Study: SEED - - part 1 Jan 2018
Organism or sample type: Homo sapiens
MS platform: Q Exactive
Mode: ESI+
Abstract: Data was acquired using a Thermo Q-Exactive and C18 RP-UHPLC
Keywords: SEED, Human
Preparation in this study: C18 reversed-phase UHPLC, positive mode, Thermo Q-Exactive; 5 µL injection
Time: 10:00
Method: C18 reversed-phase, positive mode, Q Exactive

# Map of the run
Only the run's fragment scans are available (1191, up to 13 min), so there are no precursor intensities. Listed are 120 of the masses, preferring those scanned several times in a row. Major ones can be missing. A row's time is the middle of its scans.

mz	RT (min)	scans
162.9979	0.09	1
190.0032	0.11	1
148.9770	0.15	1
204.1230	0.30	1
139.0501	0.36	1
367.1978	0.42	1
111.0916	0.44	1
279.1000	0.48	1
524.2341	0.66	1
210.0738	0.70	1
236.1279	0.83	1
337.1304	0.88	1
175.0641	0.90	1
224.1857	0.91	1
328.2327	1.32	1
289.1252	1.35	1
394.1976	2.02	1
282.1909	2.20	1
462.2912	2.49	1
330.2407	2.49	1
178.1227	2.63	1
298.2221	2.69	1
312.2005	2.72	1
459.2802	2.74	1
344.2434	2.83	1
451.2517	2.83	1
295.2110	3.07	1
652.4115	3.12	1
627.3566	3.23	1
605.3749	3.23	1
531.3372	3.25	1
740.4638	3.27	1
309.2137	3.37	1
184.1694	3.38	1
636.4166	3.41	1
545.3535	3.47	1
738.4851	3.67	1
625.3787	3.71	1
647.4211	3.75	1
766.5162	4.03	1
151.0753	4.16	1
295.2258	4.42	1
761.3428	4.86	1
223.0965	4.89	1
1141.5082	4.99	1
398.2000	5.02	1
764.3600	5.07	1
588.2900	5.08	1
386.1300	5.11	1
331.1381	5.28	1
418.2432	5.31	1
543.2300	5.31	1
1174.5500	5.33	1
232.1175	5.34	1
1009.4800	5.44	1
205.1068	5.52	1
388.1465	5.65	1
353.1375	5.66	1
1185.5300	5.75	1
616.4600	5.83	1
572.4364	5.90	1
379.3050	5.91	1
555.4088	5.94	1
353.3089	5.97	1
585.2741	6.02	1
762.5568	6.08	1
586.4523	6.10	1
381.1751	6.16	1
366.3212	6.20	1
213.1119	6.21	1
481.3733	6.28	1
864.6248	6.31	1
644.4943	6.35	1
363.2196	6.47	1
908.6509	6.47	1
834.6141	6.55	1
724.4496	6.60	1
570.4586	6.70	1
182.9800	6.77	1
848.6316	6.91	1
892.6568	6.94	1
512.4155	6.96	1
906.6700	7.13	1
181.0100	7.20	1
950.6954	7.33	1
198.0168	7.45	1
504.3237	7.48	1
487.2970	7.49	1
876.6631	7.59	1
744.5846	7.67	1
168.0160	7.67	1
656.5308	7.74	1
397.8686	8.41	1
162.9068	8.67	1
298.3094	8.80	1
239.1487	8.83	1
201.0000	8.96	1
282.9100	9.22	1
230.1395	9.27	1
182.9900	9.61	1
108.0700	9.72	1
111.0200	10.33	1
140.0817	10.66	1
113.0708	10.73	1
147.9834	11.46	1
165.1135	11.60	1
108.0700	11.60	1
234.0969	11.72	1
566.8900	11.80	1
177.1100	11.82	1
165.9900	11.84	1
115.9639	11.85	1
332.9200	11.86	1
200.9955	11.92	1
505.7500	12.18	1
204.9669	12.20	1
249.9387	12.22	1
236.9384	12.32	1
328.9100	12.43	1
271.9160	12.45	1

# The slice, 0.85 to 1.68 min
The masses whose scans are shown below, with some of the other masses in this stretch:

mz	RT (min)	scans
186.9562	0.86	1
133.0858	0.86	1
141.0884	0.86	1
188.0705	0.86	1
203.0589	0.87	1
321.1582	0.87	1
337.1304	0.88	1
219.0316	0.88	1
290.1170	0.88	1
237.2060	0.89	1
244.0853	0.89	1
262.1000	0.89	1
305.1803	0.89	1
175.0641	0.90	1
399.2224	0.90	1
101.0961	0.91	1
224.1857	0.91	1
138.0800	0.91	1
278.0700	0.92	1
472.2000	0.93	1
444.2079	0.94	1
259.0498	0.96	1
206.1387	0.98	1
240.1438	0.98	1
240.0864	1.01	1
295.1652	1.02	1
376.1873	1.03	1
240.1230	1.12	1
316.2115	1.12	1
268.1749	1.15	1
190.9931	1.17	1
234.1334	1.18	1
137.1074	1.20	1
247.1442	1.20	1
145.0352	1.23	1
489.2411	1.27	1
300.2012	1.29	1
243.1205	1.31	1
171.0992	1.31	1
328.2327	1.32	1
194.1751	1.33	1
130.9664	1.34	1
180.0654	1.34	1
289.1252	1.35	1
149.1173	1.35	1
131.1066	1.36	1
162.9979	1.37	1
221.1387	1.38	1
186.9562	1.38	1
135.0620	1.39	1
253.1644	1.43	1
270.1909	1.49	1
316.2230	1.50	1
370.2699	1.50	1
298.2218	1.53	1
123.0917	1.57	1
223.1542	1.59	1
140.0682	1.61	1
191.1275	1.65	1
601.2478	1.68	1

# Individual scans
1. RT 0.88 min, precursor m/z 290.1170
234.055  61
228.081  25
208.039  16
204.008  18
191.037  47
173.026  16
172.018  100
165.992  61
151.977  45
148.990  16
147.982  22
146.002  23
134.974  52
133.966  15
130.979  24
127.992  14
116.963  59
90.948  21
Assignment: Losses from the precursor: C4H8 to 234.055. Tentative formulas, best first: C11H20N3O4S+, score 0.51. The first would be C11H19N3O4S as [M+H]+. Assuming C11H20N3O4S+: fragment formulas: 234.055 C7H12N3O4S+, 172.018 C5H6N3O2S+, 134.974 C3H3O4S+, 116.963 C3HO3S+.

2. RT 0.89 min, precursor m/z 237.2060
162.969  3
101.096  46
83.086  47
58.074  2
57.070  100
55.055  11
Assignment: Fragments: 101.096 C6H13O+, 83.086 C6H11+, 57.070 C4H9+, 55.055 C4H7+. The ion is C12H29O4+. (p = 0.97) Likely class: Organooxygen compounds.

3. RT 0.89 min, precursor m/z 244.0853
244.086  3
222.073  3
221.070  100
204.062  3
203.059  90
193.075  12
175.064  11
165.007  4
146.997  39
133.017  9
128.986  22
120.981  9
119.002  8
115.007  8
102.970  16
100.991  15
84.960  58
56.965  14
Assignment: Reads as calcium adduct ion (CaC9H18NO4+). (p = 0.80)

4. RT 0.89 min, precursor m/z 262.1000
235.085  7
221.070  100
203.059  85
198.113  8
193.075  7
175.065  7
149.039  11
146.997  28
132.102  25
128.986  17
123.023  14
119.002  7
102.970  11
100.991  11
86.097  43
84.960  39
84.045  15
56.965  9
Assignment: Fragments with one fitting formula: 84.045 C4H6NO+.

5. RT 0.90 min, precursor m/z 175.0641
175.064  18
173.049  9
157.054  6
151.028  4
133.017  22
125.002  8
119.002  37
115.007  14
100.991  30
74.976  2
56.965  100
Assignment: Losses from the precursor: C3H6 to 133.017, C4H8 to 119.002.

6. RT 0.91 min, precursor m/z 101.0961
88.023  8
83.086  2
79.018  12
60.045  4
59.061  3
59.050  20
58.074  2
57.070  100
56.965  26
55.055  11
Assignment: Losses from the precursor: C3H6 to 59.050, C2H6O to 55.055. Fragments: 59.050 C3H7O+, 57.070 C4H9+. C6H13O+; most likely C6H12O as [M+H]+. No structure assigned. (p = 0.76)

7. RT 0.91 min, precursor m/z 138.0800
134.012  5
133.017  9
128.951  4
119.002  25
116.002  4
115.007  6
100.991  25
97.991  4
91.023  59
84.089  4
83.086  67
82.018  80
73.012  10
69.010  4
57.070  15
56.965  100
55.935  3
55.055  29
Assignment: Losses from the precursor: C4H8 to 82.018. Fragments with one fitting formula: 57.070 C4H9+.

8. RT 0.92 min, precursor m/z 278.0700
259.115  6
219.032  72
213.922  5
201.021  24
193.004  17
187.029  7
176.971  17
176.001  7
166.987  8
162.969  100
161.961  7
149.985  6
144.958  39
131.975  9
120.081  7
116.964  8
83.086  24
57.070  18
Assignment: Fragments with one fitting formula: 120.081 C8H10N+, 83.086 C6H11+, 57.070 C4H9+.

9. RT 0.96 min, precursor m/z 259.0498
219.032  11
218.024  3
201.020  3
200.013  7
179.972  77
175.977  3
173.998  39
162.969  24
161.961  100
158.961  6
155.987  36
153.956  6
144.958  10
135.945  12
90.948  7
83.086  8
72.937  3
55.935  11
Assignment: Reads as inorganic or metal-containing ion. (p = 0.65)

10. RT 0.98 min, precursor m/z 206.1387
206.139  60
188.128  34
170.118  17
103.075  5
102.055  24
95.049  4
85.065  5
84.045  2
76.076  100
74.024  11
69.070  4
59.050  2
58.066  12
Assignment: Fragment formulas: 188.128 C9H18NO3+, 76.076 C3H10NO+. [M+H]+, C9H19NO4, N(CCCO)C(=O)C(O)C(C)(C)CO, Dexpanthenol [level 2]

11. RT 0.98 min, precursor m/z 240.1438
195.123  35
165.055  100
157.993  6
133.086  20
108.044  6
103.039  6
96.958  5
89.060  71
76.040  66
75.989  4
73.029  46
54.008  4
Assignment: Losses from the precursor: CH3NO to 195.123. The ion is C9H22NO6+. This scan alone may not settle the call. (p = 0.92)

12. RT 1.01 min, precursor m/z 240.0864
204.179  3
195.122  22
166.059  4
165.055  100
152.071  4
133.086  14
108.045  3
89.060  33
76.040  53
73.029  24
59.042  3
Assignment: Assigned ions: 165.055 C9H9O3+, 152.071 C8H10NO2+, 89.060 C4H9O2+, 76.040 C2H6NO2+, 73.029 C3H5O2+. Ion formula probably C11H14NO5+. (p = 0.85).
Candidates for C11H13NO5 [M+H]+, with the chance of each:
14% methyl 2-(2-aminoacetyl)oxy-2-hydroxy-2-phenylacetate, COC(=O)C(O)(OC(=O)CN)c1ccccc1
7% COc1cc(OC)cc(C(=O)NCC(=O)O)c1
4% COc1ccc(C(=O)NCC(=O)O)cc1OC
75% other

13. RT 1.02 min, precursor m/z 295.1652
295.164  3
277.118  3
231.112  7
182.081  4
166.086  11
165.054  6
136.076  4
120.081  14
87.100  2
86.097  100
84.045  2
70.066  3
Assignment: Fragment formulas: 166.086 C9H12NO2+, 120.081 C8H10N+, 86.097 C5H12N+. Tentatively H-Leu-Tyr-OH, CC(C)CC(N)C(=O)NC(Cc1ccc(O)cc1)C(=O)O or a related isomer (C15H22N2O4, [M+H]+). (p = 0.55) Likely class: Carboxylic acids and derivatives.

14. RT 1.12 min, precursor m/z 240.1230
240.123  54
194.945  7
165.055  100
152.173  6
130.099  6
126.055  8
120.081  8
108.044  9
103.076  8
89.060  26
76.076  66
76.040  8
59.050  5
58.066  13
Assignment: Ion formula probably C12H18NO4+. The call may need more than this one scan. (p = 0.64)

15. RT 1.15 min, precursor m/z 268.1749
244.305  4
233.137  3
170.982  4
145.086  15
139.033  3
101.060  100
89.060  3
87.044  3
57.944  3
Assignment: Fragment formulas: 145.086 C7H13O3+, 101.060 C5H9O2+. Tentatively 2-[2-[2-(2-hydroxyethoxy)ethoxy]ethoxy]ethyl propanoate, CCC(=O)OCCOCCOCCOCCO (C11H22O6, [M+NH4]+). (p = 0.66).
Candidates for C11H22O6 [M+NH4]+, with the chance of each:
66% 2-[2-[2-(2-hydroxyethoxy)ethoxy]ethoxy]ethyl propanoate, CCC(=O)OCCOCCOCCOCCO
34% other

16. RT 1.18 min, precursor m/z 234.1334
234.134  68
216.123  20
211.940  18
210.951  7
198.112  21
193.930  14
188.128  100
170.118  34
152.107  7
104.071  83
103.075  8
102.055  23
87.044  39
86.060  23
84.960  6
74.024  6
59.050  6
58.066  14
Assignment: Assigned ions: 188.128 C9H18NO3+, 170.118 C9H16NO2+, 104.071 C4H10NO2+, 102.055 C4H8NO2+, 87.044 C4H7O2+, 86.060 C4H8NO+. C10H20NO5+; most likely C10H19NO5 as [M+H]+. No structure assigned. (p = 0.98). Likely class: Carboxylic acids and derivatives.
Candidates for C10H19NO5 [M+H]+, with the chance of each:
35% Hopantenic acid, CC(C)(CO)C(O)C(=O)NCCCC(=O)O
6% CC(CNC(=O)C(O)C(C)(C)CO)C(=O)O
4% CC(C)(NC(=O)C(O)C(C)(C)CO)C(=O)O
55% other

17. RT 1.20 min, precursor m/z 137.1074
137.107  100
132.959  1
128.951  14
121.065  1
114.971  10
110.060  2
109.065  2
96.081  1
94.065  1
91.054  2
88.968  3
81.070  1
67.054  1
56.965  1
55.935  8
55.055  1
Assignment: Ion formula probably C8H13N2+. The call may need more than this one scan.

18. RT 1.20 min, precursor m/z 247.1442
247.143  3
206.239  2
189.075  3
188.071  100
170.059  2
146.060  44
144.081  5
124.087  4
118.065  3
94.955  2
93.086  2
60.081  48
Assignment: Assigned product ions: 188.071 C11H10NO2+, 60.081 C3H10N+. Putatively Hypaphorine (C14H18N2O2, [M+H]+): C[N+](C)(C)C(Cc1c[nH]c2ccccc12)C(=O)[O-]. Belongs to Carboxylic acids and derivatives.

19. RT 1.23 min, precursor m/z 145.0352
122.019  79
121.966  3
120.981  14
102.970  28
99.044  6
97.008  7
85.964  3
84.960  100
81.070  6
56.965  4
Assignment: Fragments with one fitting formula: 99.044 C5H7O2+.

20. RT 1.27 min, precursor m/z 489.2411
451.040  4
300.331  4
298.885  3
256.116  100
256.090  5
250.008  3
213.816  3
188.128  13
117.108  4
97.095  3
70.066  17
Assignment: Fragments with one fitting formula: 70.066 C4H8N+. Tentative formulas, best first: C26H37N2O5S+, score 0.17.

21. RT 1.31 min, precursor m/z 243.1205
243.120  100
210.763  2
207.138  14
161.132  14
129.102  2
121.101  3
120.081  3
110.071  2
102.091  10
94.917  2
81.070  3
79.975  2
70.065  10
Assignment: Fragments with one fitting formula: 120.081 C8H10N+, 110.071 C5H8N3+, 102.091 C5H12NO+, 81.070 C6H9+, 70.065 C4H8N+.

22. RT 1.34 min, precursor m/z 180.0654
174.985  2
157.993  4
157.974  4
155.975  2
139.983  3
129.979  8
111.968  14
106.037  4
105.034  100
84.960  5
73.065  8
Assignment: The ion is C9H10NO3+. (p = 1.00) Likely class: Benzene and substituted derivatives.

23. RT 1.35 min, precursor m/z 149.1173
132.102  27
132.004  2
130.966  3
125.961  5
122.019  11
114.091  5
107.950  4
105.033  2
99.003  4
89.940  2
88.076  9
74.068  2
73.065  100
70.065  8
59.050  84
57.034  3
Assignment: Fragment formulas: 73.065 C4H9O+, 59.050 C3H7O+. C7H17O3+; most likely C7H16O3 as [M+H]+. No structure assigned. (p = 0.91)

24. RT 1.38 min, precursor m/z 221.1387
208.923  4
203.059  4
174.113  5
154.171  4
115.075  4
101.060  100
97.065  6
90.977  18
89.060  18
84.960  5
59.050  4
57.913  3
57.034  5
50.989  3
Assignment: Assigned ions: 101.060 C5H9O2+, 97.065 C6H9O+, 89.060 C4H9O2+. C10H21O5+; most likely C10H20O5 as [M+H]+. No structure assigned. (p = 0.97).
Candidates for C10H20O5 [M+H]+, with the chance of each:
7% 2-[2-(2-methoxyethoxy)ethoxy]ethyl propanoate, CCC(=O)OCCOCCOCCOC
5% 1-[2-[2-(2-methoxyethoxy)ethoxy]ethoxy]propan-2-one, COCCOCCOCCOCC(C)=O (in silico)
88% other

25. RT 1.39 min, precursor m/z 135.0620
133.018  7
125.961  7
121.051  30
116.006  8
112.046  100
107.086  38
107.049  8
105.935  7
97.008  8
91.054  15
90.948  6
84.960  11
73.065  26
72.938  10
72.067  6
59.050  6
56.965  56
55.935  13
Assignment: No annotation.

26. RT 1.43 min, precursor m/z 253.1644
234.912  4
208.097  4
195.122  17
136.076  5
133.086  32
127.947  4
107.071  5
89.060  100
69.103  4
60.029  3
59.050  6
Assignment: Fragment formulas: 195.122 C8H19O5+, 133.086 C6H13O3+, 89.060 C4H9O2+, 59.050 C3H7O+. C11H25O6+; most likely C11H24O6 as [M+H]+. No structure assigned. (p = 0.98). Likely class: Organooxygen compounds.
Candidates for C11H24O6 [M+H]+, with the chance of each:
11% CC(CO)OCCOCCOCCOCCO (in silico)
89% other

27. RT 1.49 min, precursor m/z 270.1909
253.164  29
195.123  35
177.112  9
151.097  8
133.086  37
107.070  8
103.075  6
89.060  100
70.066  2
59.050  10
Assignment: Comes out with scan 26, and together they fit one molecule, C11H24O6, as [M+H]+ there and [M+NH4]+ here. The ion is then C11H28NO6+.
Candidates for C11H24O6 [M+NH4]+, with the chance of each:
10% CC(CO)OCCOCCOCCOCCO (in silico)
10% CC(O)COCCOCCOCCOCCO
7% 2,5,8,11,14-Pentaoxahexadecan-16-ol, COCCOCCOCCOCCOCCO
73% other

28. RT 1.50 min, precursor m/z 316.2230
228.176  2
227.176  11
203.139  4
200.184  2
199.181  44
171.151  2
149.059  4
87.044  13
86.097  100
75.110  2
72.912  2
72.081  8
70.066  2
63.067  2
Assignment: C15H30N3O4+; most likely C15H29N3O4 as [M+H]+. No structure assigned. (p = 0.98).
Candidates for C15H29N3O4 [M+H]+, with the chance of each:
9% Ile-Ile-Ala, CCC(C)C(N)C(=O)NC(C(=O)NC(C)C(=O)O)C(C)CC
6% Leu-Leu-Ala, CC(C)CC(N)C(=O)NC(CC(C)C)C(=O)NC(C)C(=O)O
6% Ile-Leu-Ala, CCC(C)C(N)C(=O)NC(CC(C)C)C(=O)NC(C)C(=O)O
5% Leu-Ile-Ala, CCC(C)C(NC(=O)C(N)CC(C)C)C(=O)NC(C)C(=O)O
74% other

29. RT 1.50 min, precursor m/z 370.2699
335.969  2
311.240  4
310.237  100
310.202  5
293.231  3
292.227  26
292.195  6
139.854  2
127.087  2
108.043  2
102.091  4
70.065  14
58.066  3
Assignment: Tentative formulas, best first: C19H36N3O4+, score 0.63. The first would be C19H35N3O4 as [M+H]+. Assuming C19H36N3O4+: fragment formulas: 310.237 C18H32NO3+, 310.202 C17H28NO4+, 292.227 C18H30NO2+, 102.091 C5H12NO+, 70.065 C4H8N+.

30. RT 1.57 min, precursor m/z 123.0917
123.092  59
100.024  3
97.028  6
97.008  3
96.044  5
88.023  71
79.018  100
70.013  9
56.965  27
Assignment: Ion formula probably C7H11N2+. The call may need more than this one scan. Some main peaks are unassigned, so the spectrum may be mixed.

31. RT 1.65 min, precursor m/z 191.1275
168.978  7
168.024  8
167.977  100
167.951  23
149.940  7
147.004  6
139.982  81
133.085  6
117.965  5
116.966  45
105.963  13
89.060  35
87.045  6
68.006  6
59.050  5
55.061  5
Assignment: Ion formula probably C9H19O4+. The call may need more than this one scan. Some main peaks are unassigned, so the spectrum may be mixed.

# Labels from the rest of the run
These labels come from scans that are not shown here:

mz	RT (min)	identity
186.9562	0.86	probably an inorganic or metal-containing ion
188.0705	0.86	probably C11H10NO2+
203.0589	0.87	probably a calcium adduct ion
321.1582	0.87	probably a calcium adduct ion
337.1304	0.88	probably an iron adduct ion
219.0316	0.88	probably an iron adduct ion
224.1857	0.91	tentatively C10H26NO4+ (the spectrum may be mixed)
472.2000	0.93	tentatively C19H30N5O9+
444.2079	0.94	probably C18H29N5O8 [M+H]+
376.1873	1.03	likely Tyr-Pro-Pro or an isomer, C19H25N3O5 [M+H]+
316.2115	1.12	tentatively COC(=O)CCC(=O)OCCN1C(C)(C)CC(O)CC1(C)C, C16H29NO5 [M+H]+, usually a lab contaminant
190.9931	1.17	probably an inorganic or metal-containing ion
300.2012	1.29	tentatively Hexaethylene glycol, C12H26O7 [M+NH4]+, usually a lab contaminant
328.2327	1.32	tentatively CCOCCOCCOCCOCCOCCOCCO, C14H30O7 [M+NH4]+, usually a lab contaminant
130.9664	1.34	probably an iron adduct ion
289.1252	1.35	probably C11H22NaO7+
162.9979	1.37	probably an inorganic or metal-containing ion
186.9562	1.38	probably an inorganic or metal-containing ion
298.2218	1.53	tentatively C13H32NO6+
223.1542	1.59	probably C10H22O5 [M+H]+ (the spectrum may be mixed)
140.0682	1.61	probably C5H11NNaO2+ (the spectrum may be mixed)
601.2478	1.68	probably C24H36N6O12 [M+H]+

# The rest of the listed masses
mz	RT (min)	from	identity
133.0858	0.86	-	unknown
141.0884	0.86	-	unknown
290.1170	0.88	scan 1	unknown
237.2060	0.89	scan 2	C12H29O4+
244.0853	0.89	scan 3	probably a calcium adduct ion
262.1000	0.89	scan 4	unknown
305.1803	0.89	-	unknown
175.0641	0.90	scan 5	unknown
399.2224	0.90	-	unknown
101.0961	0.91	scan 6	probably C6H12O [M+H]+
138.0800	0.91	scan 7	unknown
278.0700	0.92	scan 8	unknown
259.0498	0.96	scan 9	probably an inorganic or metal-containing ion
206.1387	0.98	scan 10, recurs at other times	putatively Dexpanthenol, C9H19NO4 [M+H]+ (perhaps background, or a peak's tail)
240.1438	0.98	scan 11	probably C9H22NO6+
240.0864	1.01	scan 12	tentatively C11H14NO5+
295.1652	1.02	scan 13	tentatively H-Leu-Tyr-OH or an isomer, C15H22N2O4 [M+H]+
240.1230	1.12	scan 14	tentatively C12H18NO4+
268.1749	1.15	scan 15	tentatively 2-[2-[2-(2-hydroxyethoxy)ethoxy]ethoxy]ethyl propanoate, C11H22O6 [M+NH4]+, usually a lab contaminant
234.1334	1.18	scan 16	probably C10H19NO5 [M+H]+
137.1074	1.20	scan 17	tentatively C8H13N2+
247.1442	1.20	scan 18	putatively Hypaphorine, C14H18N2O2 [M+H]+
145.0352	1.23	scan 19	unknown
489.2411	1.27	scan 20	unknown
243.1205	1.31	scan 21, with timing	probably [M+Na]+ of the molecule that gives 221.1387 (C10H20O5)
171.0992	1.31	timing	probably [M+Na]+ of the molecule that gives 149.1173 (C7H16O3)
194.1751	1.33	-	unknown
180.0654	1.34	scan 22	C9H10NO3+
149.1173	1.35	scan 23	probably C7H16O3 [M+H]+
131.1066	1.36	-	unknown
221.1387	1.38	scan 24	probably C10H20O5 [M+H]+
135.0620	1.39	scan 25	unknown
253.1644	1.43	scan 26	probably C11H24O6 [M+H]+
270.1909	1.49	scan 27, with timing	probably [M+NH4]+ of the molecule that gives 253.1644 (C11H24O6)
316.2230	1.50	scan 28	probably C15H29N3O4 [M+H]+
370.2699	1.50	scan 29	unknown
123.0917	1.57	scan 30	tentatively C7H11N2+ (the spectrum may be mixed)
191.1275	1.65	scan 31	tentatively C9H19O4+ (the spectrum may be mixed)

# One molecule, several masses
- At 1.35 min, 2 masses probably come from one molecule, C7H16O3: 149.1173 [M+H]+ and 171.0992 [M+Na]+.
- At 1.38 min, 2 masses probably come from one molecule, C10H20O5: 221.1387 [M+H]+ and 243.1205 [M+Na]+.
- At 1.43 min, 2 masses probably come from one molecule, C11H24O6: 253.1644 [M+H]+ and 270.1909 [M+NH4]+.